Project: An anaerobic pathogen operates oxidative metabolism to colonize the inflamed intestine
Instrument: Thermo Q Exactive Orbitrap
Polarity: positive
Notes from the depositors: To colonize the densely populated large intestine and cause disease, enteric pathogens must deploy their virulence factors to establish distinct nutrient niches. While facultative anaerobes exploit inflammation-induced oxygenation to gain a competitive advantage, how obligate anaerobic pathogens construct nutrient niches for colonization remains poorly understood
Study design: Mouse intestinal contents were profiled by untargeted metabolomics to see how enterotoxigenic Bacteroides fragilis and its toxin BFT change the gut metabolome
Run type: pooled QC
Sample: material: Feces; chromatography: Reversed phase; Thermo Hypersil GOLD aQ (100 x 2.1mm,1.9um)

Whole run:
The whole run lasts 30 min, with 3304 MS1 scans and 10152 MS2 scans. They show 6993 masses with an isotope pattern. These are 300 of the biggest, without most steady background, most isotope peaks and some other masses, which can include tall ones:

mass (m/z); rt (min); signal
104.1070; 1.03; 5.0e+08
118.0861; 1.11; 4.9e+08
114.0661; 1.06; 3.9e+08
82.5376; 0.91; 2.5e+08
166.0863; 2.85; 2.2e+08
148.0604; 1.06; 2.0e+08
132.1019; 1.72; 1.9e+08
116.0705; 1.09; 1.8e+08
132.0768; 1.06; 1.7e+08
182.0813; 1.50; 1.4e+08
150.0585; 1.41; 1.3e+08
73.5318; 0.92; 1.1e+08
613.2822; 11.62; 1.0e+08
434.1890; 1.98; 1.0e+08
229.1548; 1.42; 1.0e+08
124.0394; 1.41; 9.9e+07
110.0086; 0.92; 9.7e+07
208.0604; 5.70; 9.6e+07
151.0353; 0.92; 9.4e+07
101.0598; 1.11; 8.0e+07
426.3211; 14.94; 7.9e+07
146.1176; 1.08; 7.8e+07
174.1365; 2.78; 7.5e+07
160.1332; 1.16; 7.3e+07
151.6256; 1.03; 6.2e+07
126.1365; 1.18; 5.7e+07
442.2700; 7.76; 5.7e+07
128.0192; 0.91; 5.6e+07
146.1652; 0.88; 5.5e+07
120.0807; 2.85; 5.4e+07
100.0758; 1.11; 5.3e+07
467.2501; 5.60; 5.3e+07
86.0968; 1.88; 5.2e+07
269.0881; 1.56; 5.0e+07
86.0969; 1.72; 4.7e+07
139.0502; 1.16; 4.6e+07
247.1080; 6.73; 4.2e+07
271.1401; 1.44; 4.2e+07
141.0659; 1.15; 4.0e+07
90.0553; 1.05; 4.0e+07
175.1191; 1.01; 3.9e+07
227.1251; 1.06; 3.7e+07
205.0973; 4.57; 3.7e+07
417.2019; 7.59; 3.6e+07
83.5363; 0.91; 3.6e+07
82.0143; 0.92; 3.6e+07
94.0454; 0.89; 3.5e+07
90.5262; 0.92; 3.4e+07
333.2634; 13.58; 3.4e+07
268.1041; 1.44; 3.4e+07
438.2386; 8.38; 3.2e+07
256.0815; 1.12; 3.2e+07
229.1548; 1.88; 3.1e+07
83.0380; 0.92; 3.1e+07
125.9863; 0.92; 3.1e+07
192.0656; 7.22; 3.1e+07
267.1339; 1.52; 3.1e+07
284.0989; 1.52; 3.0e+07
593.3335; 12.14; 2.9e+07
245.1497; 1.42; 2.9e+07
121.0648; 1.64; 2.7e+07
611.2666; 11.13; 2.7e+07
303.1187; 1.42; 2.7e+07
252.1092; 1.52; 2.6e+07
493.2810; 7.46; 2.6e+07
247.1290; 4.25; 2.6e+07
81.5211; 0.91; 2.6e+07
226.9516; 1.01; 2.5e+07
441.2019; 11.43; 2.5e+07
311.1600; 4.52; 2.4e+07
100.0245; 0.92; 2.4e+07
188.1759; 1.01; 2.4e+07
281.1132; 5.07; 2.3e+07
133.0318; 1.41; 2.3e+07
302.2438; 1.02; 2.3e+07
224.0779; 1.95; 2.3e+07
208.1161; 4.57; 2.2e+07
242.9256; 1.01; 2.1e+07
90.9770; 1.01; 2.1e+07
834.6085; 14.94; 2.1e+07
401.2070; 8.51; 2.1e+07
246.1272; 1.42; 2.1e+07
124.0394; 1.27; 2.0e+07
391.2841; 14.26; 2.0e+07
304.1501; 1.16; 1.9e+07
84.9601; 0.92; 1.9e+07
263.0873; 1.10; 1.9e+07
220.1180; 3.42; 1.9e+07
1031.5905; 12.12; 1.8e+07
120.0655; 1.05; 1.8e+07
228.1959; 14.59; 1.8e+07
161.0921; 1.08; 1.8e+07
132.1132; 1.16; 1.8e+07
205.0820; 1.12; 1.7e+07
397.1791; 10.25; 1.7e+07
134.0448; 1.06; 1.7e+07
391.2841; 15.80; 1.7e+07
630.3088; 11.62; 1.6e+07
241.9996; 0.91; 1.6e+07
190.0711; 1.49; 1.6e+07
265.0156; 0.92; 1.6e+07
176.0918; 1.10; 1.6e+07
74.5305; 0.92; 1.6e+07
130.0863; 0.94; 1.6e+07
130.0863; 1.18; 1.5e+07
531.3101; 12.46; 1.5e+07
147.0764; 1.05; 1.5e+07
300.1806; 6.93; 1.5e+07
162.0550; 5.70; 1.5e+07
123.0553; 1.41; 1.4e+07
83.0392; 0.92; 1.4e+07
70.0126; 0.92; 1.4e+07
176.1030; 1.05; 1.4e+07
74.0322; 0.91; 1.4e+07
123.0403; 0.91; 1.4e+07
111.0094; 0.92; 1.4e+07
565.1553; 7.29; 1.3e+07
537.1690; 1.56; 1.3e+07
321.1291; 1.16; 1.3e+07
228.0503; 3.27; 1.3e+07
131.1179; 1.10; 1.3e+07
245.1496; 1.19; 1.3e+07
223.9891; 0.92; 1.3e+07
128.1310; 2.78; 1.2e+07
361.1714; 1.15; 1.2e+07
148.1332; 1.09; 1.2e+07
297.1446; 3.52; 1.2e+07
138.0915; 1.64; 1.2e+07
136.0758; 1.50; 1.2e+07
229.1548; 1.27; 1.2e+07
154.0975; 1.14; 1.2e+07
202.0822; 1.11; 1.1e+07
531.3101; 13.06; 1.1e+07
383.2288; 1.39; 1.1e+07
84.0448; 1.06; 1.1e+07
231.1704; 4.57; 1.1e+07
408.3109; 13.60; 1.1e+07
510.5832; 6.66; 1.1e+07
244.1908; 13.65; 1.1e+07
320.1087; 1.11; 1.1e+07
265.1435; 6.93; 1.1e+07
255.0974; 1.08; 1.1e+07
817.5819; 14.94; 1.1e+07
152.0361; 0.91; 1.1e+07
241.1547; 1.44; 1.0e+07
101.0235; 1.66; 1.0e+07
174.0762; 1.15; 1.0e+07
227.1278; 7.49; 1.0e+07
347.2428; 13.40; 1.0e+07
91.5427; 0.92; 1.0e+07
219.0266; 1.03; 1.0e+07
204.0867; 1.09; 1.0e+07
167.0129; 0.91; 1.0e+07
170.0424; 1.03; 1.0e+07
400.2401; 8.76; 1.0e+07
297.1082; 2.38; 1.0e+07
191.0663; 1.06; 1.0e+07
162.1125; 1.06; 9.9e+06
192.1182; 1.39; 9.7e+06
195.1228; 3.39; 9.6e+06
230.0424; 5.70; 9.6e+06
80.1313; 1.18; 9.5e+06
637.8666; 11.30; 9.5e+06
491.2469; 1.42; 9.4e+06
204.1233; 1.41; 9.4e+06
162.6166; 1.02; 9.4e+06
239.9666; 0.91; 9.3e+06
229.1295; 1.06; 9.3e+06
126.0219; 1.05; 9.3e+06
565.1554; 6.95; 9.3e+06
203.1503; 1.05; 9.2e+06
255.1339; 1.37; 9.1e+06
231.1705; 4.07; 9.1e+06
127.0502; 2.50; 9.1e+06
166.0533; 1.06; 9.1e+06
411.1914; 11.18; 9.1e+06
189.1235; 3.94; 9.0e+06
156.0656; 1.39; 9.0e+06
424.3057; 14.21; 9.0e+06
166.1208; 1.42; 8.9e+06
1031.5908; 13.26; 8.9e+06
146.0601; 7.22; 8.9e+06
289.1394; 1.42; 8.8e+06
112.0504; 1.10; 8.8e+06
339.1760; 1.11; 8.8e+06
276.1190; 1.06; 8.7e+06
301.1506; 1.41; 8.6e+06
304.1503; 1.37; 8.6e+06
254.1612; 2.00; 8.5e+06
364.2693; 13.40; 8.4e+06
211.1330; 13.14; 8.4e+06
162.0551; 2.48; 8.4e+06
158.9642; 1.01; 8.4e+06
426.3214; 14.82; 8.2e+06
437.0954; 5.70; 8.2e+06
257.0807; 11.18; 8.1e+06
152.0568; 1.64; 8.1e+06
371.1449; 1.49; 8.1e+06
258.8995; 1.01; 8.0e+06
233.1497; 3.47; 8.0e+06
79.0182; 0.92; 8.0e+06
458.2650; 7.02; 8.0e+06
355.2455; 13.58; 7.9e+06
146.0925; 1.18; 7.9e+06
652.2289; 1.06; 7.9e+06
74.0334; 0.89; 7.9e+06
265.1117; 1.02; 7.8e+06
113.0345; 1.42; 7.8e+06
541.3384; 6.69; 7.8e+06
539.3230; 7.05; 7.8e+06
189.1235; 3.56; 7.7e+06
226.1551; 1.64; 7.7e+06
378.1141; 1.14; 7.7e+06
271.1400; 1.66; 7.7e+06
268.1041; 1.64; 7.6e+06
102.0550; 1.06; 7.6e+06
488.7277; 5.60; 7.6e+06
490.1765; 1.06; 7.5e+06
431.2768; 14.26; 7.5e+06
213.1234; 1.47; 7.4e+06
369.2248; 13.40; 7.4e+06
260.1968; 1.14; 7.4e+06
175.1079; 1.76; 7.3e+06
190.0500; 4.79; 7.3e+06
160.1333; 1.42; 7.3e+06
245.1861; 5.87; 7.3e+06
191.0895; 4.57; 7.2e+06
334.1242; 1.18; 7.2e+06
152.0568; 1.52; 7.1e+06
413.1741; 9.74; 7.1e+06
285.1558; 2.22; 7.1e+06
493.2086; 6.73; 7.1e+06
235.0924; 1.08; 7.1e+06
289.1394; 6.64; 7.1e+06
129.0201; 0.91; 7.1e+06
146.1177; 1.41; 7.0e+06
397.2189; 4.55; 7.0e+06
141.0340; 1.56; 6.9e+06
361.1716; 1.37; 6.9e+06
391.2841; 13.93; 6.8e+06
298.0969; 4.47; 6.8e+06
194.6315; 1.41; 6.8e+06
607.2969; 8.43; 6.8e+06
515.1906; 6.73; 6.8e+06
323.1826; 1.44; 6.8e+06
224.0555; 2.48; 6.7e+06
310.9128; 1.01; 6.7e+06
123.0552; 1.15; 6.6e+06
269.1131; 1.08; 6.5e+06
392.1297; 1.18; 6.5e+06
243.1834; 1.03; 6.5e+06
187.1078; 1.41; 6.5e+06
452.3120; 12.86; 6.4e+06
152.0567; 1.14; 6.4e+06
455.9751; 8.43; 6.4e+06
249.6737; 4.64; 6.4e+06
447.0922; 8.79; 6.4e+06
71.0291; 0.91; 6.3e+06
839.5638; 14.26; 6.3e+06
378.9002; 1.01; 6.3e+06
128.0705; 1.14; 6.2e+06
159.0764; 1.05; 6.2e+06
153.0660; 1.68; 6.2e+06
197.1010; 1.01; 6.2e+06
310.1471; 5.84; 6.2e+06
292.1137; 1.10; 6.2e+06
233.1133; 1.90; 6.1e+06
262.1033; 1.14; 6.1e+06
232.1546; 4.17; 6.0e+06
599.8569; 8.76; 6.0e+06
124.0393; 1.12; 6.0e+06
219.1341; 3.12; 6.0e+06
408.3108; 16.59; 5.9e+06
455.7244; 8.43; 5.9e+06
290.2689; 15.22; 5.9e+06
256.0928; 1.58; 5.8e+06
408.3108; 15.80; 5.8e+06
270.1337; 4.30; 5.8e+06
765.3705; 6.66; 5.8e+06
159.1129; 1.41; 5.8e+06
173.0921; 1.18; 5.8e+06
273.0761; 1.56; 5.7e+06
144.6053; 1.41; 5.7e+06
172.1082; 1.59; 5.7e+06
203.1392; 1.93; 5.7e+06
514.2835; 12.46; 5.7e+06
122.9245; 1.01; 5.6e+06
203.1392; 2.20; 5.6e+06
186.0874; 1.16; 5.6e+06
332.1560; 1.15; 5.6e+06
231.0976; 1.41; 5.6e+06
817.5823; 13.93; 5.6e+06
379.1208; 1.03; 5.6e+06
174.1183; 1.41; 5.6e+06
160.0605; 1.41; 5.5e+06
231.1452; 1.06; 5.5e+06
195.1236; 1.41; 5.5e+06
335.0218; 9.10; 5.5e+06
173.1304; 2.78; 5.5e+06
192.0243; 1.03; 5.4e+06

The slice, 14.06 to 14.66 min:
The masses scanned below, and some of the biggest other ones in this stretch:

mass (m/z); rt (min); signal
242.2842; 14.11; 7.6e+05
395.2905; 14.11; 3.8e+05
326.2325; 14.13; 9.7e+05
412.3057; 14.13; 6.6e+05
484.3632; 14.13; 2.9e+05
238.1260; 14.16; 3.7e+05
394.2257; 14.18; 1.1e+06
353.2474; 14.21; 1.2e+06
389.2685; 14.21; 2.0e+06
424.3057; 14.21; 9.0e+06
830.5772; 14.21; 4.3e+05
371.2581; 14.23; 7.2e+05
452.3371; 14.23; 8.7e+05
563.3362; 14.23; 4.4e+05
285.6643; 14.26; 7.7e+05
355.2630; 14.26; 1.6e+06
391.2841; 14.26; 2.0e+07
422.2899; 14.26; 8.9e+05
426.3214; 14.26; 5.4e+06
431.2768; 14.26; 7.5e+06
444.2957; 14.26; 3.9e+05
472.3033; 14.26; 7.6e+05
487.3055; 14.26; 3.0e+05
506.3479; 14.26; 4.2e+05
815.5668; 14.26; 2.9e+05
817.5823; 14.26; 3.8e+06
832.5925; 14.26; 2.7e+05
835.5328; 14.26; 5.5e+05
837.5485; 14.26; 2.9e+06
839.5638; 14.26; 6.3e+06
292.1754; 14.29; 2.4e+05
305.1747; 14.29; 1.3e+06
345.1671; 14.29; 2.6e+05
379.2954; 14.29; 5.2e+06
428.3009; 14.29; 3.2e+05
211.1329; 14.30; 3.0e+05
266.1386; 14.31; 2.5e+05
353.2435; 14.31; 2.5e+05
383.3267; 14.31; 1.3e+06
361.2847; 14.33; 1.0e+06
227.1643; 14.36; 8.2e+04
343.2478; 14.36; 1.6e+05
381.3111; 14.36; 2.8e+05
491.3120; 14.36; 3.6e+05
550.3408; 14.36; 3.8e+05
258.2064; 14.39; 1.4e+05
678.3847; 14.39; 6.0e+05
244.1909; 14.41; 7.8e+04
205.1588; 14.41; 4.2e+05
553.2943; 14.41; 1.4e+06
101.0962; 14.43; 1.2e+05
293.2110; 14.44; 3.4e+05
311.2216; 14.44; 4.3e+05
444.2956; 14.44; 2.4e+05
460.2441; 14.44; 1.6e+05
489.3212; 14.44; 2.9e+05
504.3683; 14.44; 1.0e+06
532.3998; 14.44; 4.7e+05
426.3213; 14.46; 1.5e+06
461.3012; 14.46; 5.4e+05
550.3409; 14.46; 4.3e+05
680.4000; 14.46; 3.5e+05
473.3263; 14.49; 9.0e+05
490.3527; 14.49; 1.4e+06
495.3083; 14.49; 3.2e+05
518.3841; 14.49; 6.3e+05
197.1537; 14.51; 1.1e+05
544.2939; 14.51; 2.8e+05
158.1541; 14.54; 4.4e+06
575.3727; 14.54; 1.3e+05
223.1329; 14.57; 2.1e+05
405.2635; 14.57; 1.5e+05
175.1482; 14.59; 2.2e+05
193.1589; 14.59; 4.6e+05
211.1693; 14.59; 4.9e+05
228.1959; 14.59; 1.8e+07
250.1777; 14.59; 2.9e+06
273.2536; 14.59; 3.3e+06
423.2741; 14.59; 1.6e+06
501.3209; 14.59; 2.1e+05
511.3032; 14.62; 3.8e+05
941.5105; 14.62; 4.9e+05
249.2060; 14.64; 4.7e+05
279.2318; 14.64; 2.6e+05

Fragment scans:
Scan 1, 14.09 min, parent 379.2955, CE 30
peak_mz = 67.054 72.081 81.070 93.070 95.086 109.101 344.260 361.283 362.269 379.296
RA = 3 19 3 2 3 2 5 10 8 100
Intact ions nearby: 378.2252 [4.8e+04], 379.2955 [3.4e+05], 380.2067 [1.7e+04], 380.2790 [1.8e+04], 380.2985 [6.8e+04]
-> C22H39N2O3+; most likely C22H38N2O3 as [M+H]+. No structure assigned.
Peak assignments:
379.296 = C22H39N2O3+ (precursor)
362.269 = C22H36NO3+ (loss of NH3)
109.101 = C8H13+
95.086 = C7H11+
93.070 = C7H9+
81.070 = C6H9+
72.081 = C4H10N+
67.054 = C5H7+

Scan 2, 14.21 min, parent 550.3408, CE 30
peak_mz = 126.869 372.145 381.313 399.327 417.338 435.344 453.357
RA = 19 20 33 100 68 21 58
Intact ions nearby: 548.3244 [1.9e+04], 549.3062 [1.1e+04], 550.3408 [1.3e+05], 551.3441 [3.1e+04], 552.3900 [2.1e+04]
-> C27H52NO8S+; most likely C27H48O8S as [M+NH4]+. No structure assigned.

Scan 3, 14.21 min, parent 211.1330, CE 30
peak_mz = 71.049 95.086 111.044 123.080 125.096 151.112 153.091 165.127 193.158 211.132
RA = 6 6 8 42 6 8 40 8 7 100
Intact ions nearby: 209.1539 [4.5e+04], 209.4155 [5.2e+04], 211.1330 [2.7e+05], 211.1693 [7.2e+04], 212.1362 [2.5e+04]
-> Composition C12H19O3+; not identified further.
Peak assignments:
211.132 = C12H19O3+ (precursor)
165.127 = C11H17O+ (loss of CH2O2)
153.091 = C9H13O2+ (loss of C3H6O)
151.112 = C10H15O+ (loss of C2H4O2)
125.096 = C8H13O+ (loss of C4H6O2)
123.080 = C8H11O+ (loss of C4H8O2)
111.044 = C6H7O2+
95.086 = C7H11+
71.049 = C4H7O+

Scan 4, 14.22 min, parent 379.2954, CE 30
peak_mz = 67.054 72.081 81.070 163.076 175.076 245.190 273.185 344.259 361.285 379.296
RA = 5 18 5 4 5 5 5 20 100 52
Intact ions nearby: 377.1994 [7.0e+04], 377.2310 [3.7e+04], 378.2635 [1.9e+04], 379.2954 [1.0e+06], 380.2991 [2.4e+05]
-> C22H39N2O3+; most likely C22H38N2O3 as [M+H]+. No structure assigned.
Peak assignments:
379.296 = C22H39N2O3+ (precursor)
361.285 = C22H37N2O2+ (loss of H2O)
344.259 = C22H34NO2+ (loss of H2O + NH3)
245.190 = C17H25O+
175.076 = C11H11O2+
163.076 = C10H11O2+
81.070 = C6H9+
72.081 = C4H10N+
67.054 = C5H7+

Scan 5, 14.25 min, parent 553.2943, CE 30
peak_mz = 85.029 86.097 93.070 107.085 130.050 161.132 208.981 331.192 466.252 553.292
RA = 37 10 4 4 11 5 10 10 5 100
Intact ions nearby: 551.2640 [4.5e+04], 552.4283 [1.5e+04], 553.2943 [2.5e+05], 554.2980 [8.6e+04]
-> By mass alone: 130.050 C5H8NO3+, 107.085 C8H11+, 93.070 C7H9+, 86.097 C5H12N+, 85.029 C4H5O2+. Often a marker: 86.097 (leucine or isoleucine immonium); isomers are possible. No formula scored well. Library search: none.

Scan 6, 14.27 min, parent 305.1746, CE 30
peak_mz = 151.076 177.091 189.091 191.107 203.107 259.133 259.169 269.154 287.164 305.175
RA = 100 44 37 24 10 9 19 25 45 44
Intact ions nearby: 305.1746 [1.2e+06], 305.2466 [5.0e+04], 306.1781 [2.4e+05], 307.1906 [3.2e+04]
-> Composition C18H25O4+; not identified further. Class: Benzopyrans.
Peak assignments:
305.175 = C18H25O4+ (precursor)
287.164 = C18H23O3+ (loss of H2O)
269.154 = C18H21O2+ (loss of 2 H2O)
259.169 = C17H23O2+ (loss of CH2O2)
259.133 = C16H19O3+ (loss of C2H6O)
203.107 = C13H15O2+
191.107 = C12H15O2+
189.091 = C12H13O2+
177.091 = C11H13O2+
151.076 = C9H11O2+

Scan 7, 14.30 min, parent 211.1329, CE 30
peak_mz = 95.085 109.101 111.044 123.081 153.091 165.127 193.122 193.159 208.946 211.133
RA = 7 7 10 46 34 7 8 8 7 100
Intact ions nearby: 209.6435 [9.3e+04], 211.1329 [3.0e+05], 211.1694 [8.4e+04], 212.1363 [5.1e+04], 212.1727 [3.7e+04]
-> Composition C12H19O3+; not identified further.
Peak assignments:
211.133 = C12H19O3+ (precursor)
193.122 = C12H17O2+ (loss of H2O)
165.127 = C11H17O+ (loss of CH2O2)
153.091 = C9H13O2+ (loss of C3H6O)
123.081 = C8H11O+ (loss of C4H8O2)
111.044 = C6H7O2+
109.101 = C8H13+
95.085 = C7H11+

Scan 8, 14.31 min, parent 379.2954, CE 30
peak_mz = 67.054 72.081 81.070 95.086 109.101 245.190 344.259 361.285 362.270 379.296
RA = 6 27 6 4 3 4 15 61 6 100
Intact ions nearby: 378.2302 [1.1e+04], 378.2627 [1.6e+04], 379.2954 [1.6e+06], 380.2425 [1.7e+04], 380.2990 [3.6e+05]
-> C22H39N2O3+; most likely C22H38N2O3 as [M+H]+. No structure assigned.
Peak assignments:
379.296 = C22H39N2O3+ (precursor)
362.270 = C22H36NO3+ (loss of NH3)
361.285 = C22H37N2O2+ (loss of H2O)
344.259 = C22H34NO2+ (loss of H2O + NH3)
245.190 = C17H25O+
109.101 = C8H13+
95.086 = C7H11+
81.070 = C6H9+
72.081 = C4H10N+
67.054 = C5H7+

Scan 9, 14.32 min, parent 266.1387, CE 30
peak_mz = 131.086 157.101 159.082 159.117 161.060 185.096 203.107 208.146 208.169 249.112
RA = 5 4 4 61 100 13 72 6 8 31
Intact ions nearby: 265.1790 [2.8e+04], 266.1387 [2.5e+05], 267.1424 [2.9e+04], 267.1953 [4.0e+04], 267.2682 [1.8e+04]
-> Composition C14H20NO4+; not identified further.
Peak assignments:
249.112 = C14H17O4+ (loss of NH3)
203.107 = C13H15O2+ (loss of CH5NO2)
185.096 = C13H13O+
161.060 = C10H9O2+
159.117 = C12H15+
157.101 = C12H13+
131.086 = C10H11+

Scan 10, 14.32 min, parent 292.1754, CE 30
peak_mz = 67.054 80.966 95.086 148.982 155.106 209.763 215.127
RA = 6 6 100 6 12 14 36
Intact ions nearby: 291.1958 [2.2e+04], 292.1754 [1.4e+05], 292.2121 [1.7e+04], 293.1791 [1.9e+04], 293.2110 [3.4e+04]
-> C13H26NO6+; most likely C13H22O6 as [M+NH4]+. No structure assigned. Class: Carboxylic acids and derivatives.
Peak assignments:
215.127 = C11H19O4+ (loss of C2H7NO2)
155.106 = C9H15O2+
95.086 = C7H11+
67.054 = C5H7+

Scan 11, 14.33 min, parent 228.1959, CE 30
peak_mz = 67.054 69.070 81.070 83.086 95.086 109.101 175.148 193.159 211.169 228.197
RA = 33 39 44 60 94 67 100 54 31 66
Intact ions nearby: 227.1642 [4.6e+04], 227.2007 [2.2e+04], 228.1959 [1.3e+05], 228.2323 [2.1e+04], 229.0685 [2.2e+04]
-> Composition C13H26NO2+; not identified further.
Peak assignments:
228.197 = C13H26NO2+ (precursor)
211.169 = C13H23O2+ (loss of NH3)
193.159 = C13H21O+ (loss of H2O + NH3)
175.148 = C13H19+ (loss of 2 H2O + NH3)
109.101 = C8H13+
95.086 = C7H11+
83.086 = C6H11+
81.070 = C6H9+
69.070 = C5H9+
67.054 = C5H7+

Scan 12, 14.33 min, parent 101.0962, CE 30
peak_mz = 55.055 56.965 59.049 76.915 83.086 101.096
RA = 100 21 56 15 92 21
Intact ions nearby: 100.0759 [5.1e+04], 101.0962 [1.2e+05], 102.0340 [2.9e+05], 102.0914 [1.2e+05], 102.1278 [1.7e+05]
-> C6H13O+; most likely C6H12O as [M+H]+. No structure assigned.
Peak assignments:
101.096 = C6H13O+ (precursor)
83.086 = C6H11+ (loss of H2O)
59.049 = C3H7O+ (loss of C3H6)
55.055 = C4H7+ (loss of C2H6O)

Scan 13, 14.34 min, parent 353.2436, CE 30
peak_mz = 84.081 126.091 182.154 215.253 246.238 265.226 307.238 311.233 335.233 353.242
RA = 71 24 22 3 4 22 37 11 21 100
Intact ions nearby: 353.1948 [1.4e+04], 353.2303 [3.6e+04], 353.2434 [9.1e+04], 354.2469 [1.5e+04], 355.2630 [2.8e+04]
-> Tentative composition C19H33N2O4+.
Peak assignments:
353.242 = C19H33N2O4+ (precursor)
335.233 = C19H31N2O3+ (loss of H2O)
311.233 = C17H31N2O3+ (loss of C2H2O)
307.238 = C18H31N2O2+ (loss of CH2O2)
182.154 = C11H20NO+
126.091 = C7H12NO+
84.081 = C5H10N+

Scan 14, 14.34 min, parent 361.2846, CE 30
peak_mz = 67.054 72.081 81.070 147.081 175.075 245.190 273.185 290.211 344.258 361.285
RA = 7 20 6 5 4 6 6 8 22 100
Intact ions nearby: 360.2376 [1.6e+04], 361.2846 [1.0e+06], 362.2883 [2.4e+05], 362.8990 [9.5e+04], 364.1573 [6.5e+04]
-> Composition C22H37N2O2+; not identified further.
Peak assignments:
361.285 = C22H37N2O2+ (precursor)
344.258 = C22H34NO2+ (loss of NH3)
290.211 = C18H28NO2+ (loss of C4H9N)
273.185 = C18H25O2+ (loss of C4H12N2)
245.190 = C17H25O+
175.075 = C11H11O2+
147.081 = C10H11O+
81.070 = C6H9+
72.081 = C4H10N+
67.054 = C5H7+

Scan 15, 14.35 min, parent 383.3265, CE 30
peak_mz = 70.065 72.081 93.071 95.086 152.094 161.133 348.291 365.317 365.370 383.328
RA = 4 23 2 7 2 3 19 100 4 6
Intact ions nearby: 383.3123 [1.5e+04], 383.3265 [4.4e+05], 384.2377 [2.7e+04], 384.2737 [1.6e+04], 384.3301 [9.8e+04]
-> C22H43N2O3+; most likely C22H42N2O3 as [M+H]+. No structure assigned.
Peak assignments:
383.328 = C22H43N2O3+ (precursor)
365.317 = C22H41N2O2+ (loss of H2O)
348.291 = C22H38NO2+ (loss of H2O + NH3)
95.086 = C7H11+
72.081 = C4H10N+
70.065 = C4H8N+

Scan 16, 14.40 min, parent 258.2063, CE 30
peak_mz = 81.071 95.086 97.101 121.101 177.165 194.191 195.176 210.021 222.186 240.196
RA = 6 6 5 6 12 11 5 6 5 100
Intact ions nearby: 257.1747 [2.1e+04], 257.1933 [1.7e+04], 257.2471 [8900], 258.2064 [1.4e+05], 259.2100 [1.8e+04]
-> C14H28NO3+; most likely C14H27NO3 as [M+H]+. No structure assigned. Class: Fatty Acyls.
Possible structures for C14H27NO3 [M+H]+ (probability):
14-amino-14-oxotetradecanoic acid, NC(=O)CCCCCCCCCCCCC(=O)O (in silico) 0.12
14-amino-7-oxotetradecanoic acid, NCCCCCCCC(=O)CCCCCC(=O)O 0.06
not listed 0.82
Peak assignments:
240.196 = C14H26NO2+ (loss of H2O)
222.186 = C14H24NO+ (loss of 2 H2O)
195.176 = C13H23O+ (loss of CH5NO2)
194.191 = C13H24N+ (loss of CH2O2 + H2O)
177.165 = C13H21+
121.101 = C9H13+
97.101 = C7H13+
95.086 = C7H11+
81.071 = C6H9+

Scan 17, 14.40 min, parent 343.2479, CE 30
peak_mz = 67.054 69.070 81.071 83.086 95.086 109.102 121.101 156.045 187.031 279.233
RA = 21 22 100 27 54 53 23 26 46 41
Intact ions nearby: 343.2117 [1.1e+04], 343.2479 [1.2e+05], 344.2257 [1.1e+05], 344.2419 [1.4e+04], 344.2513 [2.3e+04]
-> Composition C19H35O5+; not identified further.
Possible structures for C19H34O5 [M+H]+ (probability):
2,2,14,14-tetramethyl-8-oxopentadecanedioic acid, CC(C)(CCCCCC(=O)CCCCCC(C)(C)C(=O)O)C(=O)O 0.16
13-Hydroxy-9-methoxy-10-oxo-11-octadecenoic acid, CCCCCC(O)C=CC(=O)C(CCCCCCCC(=O)O)OC 0.06
not listed 0.78
Peak assignments:
279.233 = C18H31O2+ (loss of CH2O2 + H2O)
121.101 = C9H13+
109.102 = C8H13+
95.086 = C7H11+
83.086 = C6H11+
81.071 = C6H9+
69.070 = C5H9+
67.054 = C5H7+

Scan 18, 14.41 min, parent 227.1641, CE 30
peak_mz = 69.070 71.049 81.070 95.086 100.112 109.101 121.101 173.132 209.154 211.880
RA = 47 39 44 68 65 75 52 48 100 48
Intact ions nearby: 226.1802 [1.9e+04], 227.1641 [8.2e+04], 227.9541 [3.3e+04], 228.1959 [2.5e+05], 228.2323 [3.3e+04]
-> Composition C13H23O3+; not identified further.
Possible structures for C13H22O3 [M+H]+ (probability):
Fresh decan-2-one, CC1CCC(C(C)C)C2(C1)OC(=O)C(C)O2 0.11
5-(6-methyl-7-oxooctyl)oxolan-2-one, CC(=O)C(C)CCCCCC1CCC(=O)O1 0.03
not listed 0.86
Peak assignments:
209.154 = C13H21O2+ (loss of H2O)
173.132 = C13H17+ (loss of 3 H2O)
121.101 = C9H13+
109.101 = C8H13+
95.086 = C7H11+
81.070 = C6H9+
71.049 = C4H7O+
69.070 = C5H9+

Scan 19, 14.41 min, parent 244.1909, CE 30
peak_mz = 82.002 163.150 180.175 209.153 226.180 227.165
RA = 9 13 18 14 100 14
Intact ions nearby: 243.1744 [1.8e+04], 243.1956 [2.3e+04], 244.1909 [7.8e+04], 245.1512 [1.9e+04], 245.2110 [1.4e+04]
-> C13H26NO3+; most likely C13H25NO3 as [M+H]+. No structure assigned.
Possible structures for C13H25NO3 [M+H]+ (probability):
13-amino-13-oxotridecanoic acid, NC(=O)CCCCCCCCCCCC(=O)O (in silico) 0.08
N-Undecanoylglycine, CCCCCCCCCCC(=O)NCC(=O)O 0.05
NCCCC(=O)CCCCCCCCC(=O)O (in silico) 0.04
not listed 0.83
Peak assignments:
227.165 = C13H23O3+ (loss of NH3)
226.180 = C13H24NO2+ (loss of H2O)
180.175 = C12H22N+ (loss of CH2O2 + H2O)

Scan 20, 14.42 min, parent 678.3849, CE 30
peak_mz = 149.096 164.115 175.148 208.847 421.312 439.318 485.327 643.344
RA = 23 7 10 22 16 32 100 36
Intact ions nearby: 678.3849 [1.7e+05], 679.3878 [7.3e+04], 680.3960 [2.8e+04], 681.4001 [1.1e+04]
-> C36H56NO11+; most likely C36H52O11 as [M+NH4]+. No structure assigned.
Peak assignments:
485.327 = C30H45O5+
175.148 = C13H19+
149.096 = C10H13O+

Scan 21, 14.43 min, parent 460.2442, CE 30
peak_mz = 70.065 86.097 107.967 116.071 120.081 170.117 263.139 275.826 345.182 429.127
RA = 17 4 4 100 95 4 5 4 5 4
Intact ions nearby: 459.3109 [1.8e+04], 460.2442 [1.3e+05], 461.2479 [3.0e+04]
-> C24H34N3O6+; most likely C24H33N3O6 as [M+H]+. No structure assigned. Class: Carboxylic acids and derivatives.
Peak assignments:
345.182 = C19H25N2O4+
263.139 = C14H19N2O3+
170.117 = C9H16NO2+
120.081 = C8H10N+
116.071 = C5H10NO2+
86.097 = C5H12N+
70.065 = C4H8N+

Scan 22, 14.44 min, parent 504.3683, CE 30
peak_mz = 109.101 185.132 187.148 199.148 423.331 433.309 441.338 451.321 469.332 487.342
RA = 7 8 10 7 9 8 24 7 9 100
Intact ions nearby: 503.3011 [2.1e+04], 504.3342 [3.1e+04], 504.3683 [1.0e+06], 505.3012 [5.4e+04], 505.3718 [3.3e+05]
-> Composition C30H50NO5+; not identified further.
Peak assignments:
487.342 = C30H47O5+ (loss of NH3)
469.332 = C30H45O4+ (loss of H2O + NH3)
451.321 = C30H43O3+ (loss of 2 H2O + NH3)
441.338 = C29H45O3+ (loss of CH5NO2)
199.148 = C15H19+
187.148 = C14H19+
185.132 = C14H17+
109.101 = C8H13+

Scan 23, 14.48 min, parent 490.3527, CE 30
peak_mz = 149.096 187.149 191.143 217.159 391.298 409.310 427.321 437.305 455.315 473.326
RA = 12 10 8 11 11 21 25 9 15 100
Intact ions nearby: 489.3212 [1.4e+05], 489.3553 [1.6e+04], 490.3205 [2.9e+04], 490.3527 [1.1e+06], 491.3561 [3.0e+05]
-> C29H48NO5+; most likely C29H44O5 as [M+NH4]+. No structure assigned.
Peak assignments:
473.326 = C29H45O5+ (loss of NH3)
455.315 = C29H43O4+ (loss of H2O + NH3)
437.305 = C29H41O3+ (loss of 2 H2O + NH3)
427.321 = C28H43O3+ (loss of CH5NO2)
409.310 = C28H41O2+
217.159 = C15H21O+
191.143 = C13H19O+
187.149 = C14H19+
149.096 = C10H13O+

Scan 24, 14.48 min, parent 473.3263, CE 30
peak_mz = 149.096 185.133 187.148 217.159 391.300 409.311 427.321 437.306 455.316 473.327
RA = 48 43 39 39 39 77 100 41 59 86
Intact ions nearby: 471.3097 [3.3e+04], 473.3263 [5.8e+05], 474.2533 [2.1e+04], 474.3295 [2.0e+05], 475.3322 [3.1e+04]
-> Appears at about the same time as scan 23, and the two masses fit one molecule, C29H44O5, as [M+NH4]+ there and [M+H]+ here. That would make the ion C29H45O5+.
Peak assignments:
473.327 = C29H45O5+ (precursor)
455.316 = C29H43O4+ (loss of H2O)
437.306 = C29H41O3+ (loss of 2 H2O)
427.321 = C28H43O3+ (loss of CH2O2)
409.311 = C28H41O2+ (loss of CH2O2 + H2O)
391.300 = C28H39O+
217.159 = C15H21O+
187.148 = C14H19+
185.133 = C14H17+
149.096 = C10H13O+

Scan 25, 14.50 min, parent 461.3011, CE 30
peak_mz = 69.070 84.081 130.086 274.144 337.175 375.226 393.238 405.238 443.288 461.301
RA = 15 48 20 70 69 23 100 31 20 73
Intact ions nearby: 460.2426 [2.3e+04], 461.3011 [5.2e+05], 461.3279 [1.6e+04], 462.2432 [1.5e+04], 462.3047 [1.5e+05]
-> C26H41N2O5+; most likely C26H40N2O5 as [M+H]+. No structure assigned.
Peak assignments:
461.301 = C26H41N2O5+ (precursor)
405.238 = C22H33N2O5+ (loss of C4H8)
393.238 = C21H33N2O5+ (loss of C5H8)
337.175 = C17H25N2O5+
274.144 = C16H20NO3+
130.086 = C6H12NO2+
84.081 = C5H10N+
69.070 = C5H9+

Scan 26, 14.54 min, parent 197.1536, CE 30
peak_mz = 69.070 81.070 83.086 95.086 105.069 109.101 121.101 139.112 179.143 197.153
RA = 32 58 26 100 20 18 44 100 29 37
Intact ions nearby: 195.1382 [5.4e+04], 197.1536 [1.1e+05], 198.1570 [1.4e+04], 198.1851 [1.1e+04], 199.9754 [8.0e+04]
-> Composition C12H21O2+; not identified further.
Peak assignments:
197.153 = C12H21O2+ (precursor)
179.143 = C12H19O+ (loss of H2O)
139.112 = C9H15O+ (loss of C3H6O)
121.101 = C9H13+ (loss of C3H8O2)
109.101 = C8H13+ (loss of C4H8O2)
105.069 = C8H9+
95.086 = C7H11+
83.086 = C6H11+
81.070 = C6H9+
69.070 = C5H9+

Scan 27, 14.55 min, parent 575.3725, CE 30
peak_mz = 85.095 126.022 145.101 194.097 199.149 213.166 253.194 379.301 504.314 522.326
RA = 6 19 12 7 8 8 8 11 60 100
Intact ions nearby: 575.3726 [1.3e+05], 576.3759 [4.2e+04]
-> C29H55N2O7S+; most likely C29H51NO7S as [M+NH4]+. No structure assigned. Class: Steroids and steroid derivatives.
Possible structures for C29H51NO7S [M+NH4]+ (probability):
CC(CCCC(C)C1CCC2C3C(O)CC4CC(O)CCC4(C)C3CC(O)C12C)C(=O)NCCS(=O)(=O)O 0.48
CC(CCCC(C)C1CCC2C3C(O)CC4CC(O)CC(O)C4(C)C3CCC12C)C(=O)NCCS(=O)(=O)O 0.04
not listed 0.48
Peak assignments:
522.326 = C29H48NO5S+ (loss of 2 H2O + NH3)
504.314 = C29H46NO4S+
379.301 = C27H39O+
253.194 = C19H25+
199.149 = C15H19+
194.097 = C14H12N+
145.101 = C11H13+
126.022 = C2H8NO3S+

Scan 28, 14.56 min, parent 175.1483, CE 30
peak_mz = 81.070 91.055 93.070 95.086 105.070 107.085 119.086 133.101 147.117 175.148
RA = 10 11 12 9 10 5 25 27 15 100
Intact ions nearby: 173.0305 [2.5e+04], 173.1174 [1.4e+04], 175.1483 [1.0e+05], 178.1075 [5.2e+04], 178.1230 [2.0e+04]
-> This mass peaks at the same time as that of scan 11, which has this ion among its fragments, so it may be a piece broken off in the ion source. From this scan alone: Composition C13H19+; not identified further.
Peak assignments:
175.148 = C13H19+ (precursor)
147.117 = C11H15+ (loss of C2H4)
133.101 = C10H13+ (loss of C3H6)
119.086 = C9H11+ (loss of C4H8)
107.085 = C8H11+ (loss of C5H8)
105.070 = C8H9+ (loss of C5H10)
95.086 = C7H11+ (loss of C6H8)
93.070 = C7H9+ (loss of C6H10)
91.055 = C7H7+ (loss of C6H12)
81.070 = C6H9+ (loss of C7H10)

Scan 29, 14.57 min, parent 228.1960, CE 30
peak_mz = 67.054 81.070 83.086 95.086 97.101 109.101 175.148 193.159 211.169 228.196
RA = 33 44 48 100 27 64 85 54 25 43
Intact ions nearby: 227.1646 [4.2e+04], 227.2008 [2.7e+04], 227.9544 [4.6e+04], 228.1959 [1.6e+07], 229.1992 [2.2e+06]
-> Composition C13H26NO2+; not identified further. Class: Fatty Acyls.
Peak assignments:
228.196 = C13H26NO2+ (precursor)
211.169 = C13H23O2+ (loss of NH3)
193.159 = C13H21O+ (loss of H2O + NH3)
175.148 = C13H19+ (loss of 2 H2O + NH3)
109.101 = C8H13+
97.101 = C7H13+
95.086 = C7H11+
83.086 = C6H11+
81.070 = C6H9+
67.054 = C5H7+

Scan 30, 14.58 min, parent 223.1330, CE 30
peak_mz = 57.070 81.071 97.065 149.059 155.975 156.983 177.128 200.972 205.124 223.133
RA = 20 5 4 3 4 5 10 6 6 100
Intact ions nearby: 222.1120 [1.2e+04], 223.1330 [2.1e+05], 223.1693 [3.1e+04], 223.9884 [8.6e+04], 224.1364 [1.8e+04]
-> C13H19O3+; most likely C13H18O3 as [M+H]+. No structure assigned.
Peak assignments:
223.133 = C13H19O3+ (precursor)
177.128 = C12H17O+ (loss of CH2O2)
149.059 = C9H9O2+ (loss of C4H10O)
97.065 = C6H9O+
81.071 = C6H9+
57.070 = C4H9+

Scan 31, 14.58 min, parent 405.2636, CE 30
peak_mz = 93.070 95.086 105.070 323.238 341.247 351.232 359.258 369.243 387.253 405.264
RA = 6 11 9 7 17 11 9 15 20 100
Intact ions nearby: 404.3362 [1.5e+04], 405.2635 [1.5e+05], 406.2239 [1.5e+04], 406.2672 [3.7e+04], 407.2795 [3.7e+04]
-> Composition C24H37O5+; not identified further. Class: Steroids and steroid derivatives.
Peak assignments:
405.264 = C24H37O5+ (precursor)
387.253 = C24H35O4+ (loss of H2O)
369.243 = C24H33O3+ (loss of 2 H2O)
359.258 = C23H35O3+ (loss of CH2O2)
351.232 = C24H31O2+ (loss of 3 H2O)
341.247 = C23H33O2+ (loss of CH2O2 + H2O)
323.238 = C23H31O+
105.070 = C8H9+
95.086 = C7H11+
93.070 = C7H9+

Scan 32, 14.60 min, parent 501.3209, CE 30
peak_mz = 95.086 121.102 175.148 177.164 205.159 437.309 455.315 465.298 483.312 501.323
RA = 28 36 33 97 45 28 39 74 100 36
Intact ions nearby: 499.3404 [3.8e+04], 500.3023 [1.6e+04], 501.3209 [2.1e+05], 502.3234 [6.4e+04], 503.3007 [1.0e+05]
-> Composition C30H45O6+; not identified further.
Peak assignments:
501.323 = C30H45O6+ (precursor)
483.312 = C30H43O5+ (loss of H2O)
455.315 = C29H43O4+ (loss of CH2O2)
205.159 = C14H21O+
177.164 = C13H21+
175.148 = C13H19+
121.102 = C9H13+
95.086 = C7H11+

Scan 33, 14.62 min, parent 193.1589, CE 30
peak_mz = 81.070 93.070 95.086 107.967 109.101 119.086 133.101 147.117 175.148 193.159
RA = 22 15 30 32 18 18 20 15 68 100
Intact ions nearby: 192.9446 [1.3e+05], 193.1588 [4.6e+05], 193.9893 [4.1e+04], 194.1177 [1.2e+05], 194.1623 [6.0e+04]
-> Composition C13H21O+; not identified further.
Peak assignments:
193.159 = C13H21O+ (precursor)
175.148 = C13H19+ (loss of H2O)
147.117 = C11H15+ (loss of C2H6O)
133.101 = C10H13+ (loss of C3H8O)
119.086 = C9H11+ (loss of C4H10O)
109.101 = C8H13+ (loss of C5H8O)
95.086 = C7H11+ (loss of C6H10O)
93.070 = C7H9+
81.070 = C6H9+

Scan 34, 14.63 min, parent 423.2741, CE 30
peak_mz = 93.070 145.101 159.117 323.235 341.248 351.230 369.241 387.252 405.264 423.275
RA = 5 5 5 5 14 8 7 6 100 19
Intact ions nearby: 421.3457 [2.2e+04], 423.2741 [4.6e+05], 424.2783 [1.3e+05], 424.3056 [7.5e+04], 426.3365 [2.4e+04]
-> C24H39O6+; most likely C24H38O6 as [M+H]+. No structure assigned.
Peak assignments:
423.275 = C24H39O6+ (precursor)
405.264 = C24H37O5+ (loss of H2O)
387.252 = C24H35O4+ (loss of 2 H2O)
341.248 = C23H33O2+
159.117 = C12H15+
145.101 = C11H13+
93.070 = C7H9+

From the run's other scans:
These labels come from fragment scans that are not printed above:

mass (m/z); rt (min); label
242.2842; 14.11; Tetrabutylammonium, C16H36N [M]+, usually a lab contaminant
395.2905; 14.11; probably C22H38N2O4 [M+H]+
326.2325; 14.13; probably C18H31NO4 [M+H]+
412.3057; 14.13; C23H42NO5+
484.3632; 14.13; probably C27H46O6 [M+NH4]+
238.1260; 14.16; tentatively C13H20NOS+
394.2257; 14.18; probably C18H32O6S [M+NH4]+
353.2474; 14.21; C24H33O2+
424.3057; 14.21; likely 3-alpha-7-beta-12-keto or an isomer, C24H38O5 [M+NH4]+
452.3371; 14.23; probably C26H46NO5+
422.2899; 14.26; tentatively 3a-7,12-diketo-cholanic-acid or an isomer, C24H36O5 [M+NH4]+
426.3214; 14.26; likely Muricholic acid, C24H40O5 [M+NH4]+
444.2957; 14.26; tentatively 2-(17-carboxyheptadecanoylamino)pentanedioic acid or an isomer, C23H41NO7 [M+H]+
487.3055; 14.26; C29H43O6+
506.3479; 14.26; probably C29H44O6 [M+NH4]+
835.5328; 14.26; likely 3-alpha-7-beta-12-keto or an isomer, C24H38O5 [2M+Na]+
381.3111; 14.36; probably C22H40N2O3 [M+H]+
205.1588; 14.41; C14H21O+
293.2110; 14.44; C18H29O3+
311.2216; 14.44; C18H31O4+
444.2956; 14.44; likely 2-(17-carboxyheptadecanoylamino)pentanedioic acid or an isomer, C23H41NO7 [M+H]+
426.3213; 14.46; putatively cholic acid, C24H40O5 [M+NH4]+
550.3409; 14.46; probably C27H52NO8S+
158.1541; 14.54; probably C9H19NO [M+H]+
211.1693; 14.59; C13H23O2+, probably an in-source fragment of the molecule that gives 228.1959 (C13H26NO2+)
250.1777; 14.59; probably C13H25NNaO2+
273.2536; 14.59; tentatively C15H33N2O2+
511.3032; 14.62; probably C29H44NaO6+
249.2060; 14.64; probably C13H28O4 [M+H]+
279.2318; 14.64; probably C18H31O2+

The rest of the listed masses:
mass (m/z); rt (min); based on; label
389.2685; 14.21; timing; probably [M+H-H2O]+ of the molecule that gives 424.3057 (likely 3-alpha-7-beta-12-keto or an isomer)
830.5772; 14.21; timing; probably [2M+NH4]+ of the molecule that gives 424.3057 (likely 3-alpha-7-beta-12-keto or an isomer)
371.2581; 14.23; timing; probably [M+H-2H2O]+ of the molecule that gives 424.3057 (likely 3-alpha-7-beta-12-keto or an isomer)
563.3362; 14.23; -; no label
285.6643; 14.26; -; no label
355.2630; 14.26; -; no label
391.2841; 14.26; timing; probably [M+H-H2O]+ of the molecule that gives 426.3214 (likely Muricholic acid)
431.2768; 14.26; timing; probably [M+Na]+ of the molecule that gives 426.3214 (likely Muricholic acid)
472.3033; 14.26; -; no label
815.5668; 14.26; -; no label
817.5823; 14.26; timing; probably [2M+H]+ of the molecule that gives 426.3214 (likely Muricholic acid)
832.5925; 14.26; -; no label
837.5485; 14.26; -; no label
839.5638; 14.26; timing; probably [2M+Na]+ of the molecule that gives 426.3214 (likely Muricholic acid)
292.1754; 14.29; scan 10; probably C13H22O6 [M+NH4]+
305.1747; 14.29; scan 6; C18H25O4+
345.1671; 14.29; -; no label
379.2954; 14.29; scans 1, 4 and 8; probably C22H38N2O3 [M+H]+
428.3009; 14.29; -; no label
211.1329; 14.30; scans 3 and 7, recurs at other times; C12H19O3+ (perhaps background, or a peak's tail)
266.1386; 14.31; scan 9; C14H20NO4+
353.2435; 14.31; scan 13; tentatively C19H33N2O4+
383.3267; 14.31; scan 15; probably C22H42N2O3 [M+H]+
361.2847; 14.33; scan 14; C22H37N2O2+
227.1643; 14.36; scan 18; C13H23O3+
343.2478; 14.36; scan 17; C19H35O5+
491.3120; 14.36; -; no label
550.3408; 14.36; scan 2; probably C27H48O8S [M+NH4]+
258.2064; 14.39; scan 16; probably C14H27NO3 [M+H]+
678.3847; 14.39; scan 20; probably C36H52O11 [M+NH4]+
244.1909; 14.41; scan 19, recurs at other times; probably C13H25NO3 [M+H]+ (perhaps background, or a peak's tail)
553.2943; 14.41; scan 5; no label
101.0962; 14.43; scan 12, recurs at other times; probably C6H12O [M+H]+ (perhaps background, or a peak's tail)
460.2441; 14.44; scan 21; probably C24H33N3O6 [M+H]+
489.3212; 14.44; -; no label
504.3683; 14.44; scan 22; C30H50NO5+
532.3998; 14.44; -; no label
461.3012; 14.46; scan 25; probably C26H40N2O5 [M+H]+
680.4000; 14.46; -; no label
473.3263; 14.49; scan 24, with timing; probably [M+H]+ of the molecule that gives 490.3527 (C29H44O5)
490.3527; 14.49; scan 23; probably C29H44O5 [M+NH4]+
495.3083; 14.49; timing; probably [M+Na]+ of the molecule that gives 490.3527 (C29H44O5)
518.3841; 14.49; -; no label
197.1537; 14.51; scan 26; C12H21O2+
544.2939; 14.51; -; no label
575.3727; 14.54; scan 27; probably C29H51NO7S [M+NH4]+
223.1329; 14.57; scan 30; probably C13H18O3 [M+H]+
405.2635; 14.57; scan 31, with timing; probably [M+H-H2O]+ of the molecule that gives 423.2741 (C24H38O6)
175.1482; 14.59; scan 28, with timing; C13H19+, probably an in-source fragment of the molecule that gives 228.1959 (C13H26NO2+)
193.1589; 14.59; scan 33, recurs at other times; C13H21O+ (perhaps background, or a peak's tail)
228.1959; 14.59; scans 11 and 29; C13H26NO2+
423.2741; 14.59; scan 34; probably C24H38O6 [M+H]+
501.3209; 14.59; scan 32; C30H45O6+
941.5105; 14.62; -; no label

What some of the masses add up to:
- At 14.21 min, 4 masses probably come from one molecule, likely 3-alpha-7-beta-12-keto or an isomer (C24H38O5): 424.3057 [M+NH4]+, 389.2685 [M+H-H2O]+, 371.2581 [M+H-2H2O]+ and 830.5772 [2M+NH4]+.
- At 14.26 min, 5 masses probably come from one molecule, likely Muricholic acid (C24H40O5): 426.3214 [M+NH4]+, 431.2768 [M+Na]+, 391.2841 [M+H-H2O]+, 817.5823 [2M+H]+ and 839.5638 [2M+Na]+.
- At 14.49 min, 3 masses probably come from one molecule, C29H44O5: 490.3527 [M+NH4]+, 473.3263 [M+H]+ and 495.3083 [M+Na]+.
- At 14.59 min, 2 masses probably come from one molecule, C24H38O6: 423.2741 [M+H]+ and 405.2635 [M+H-H2O]+.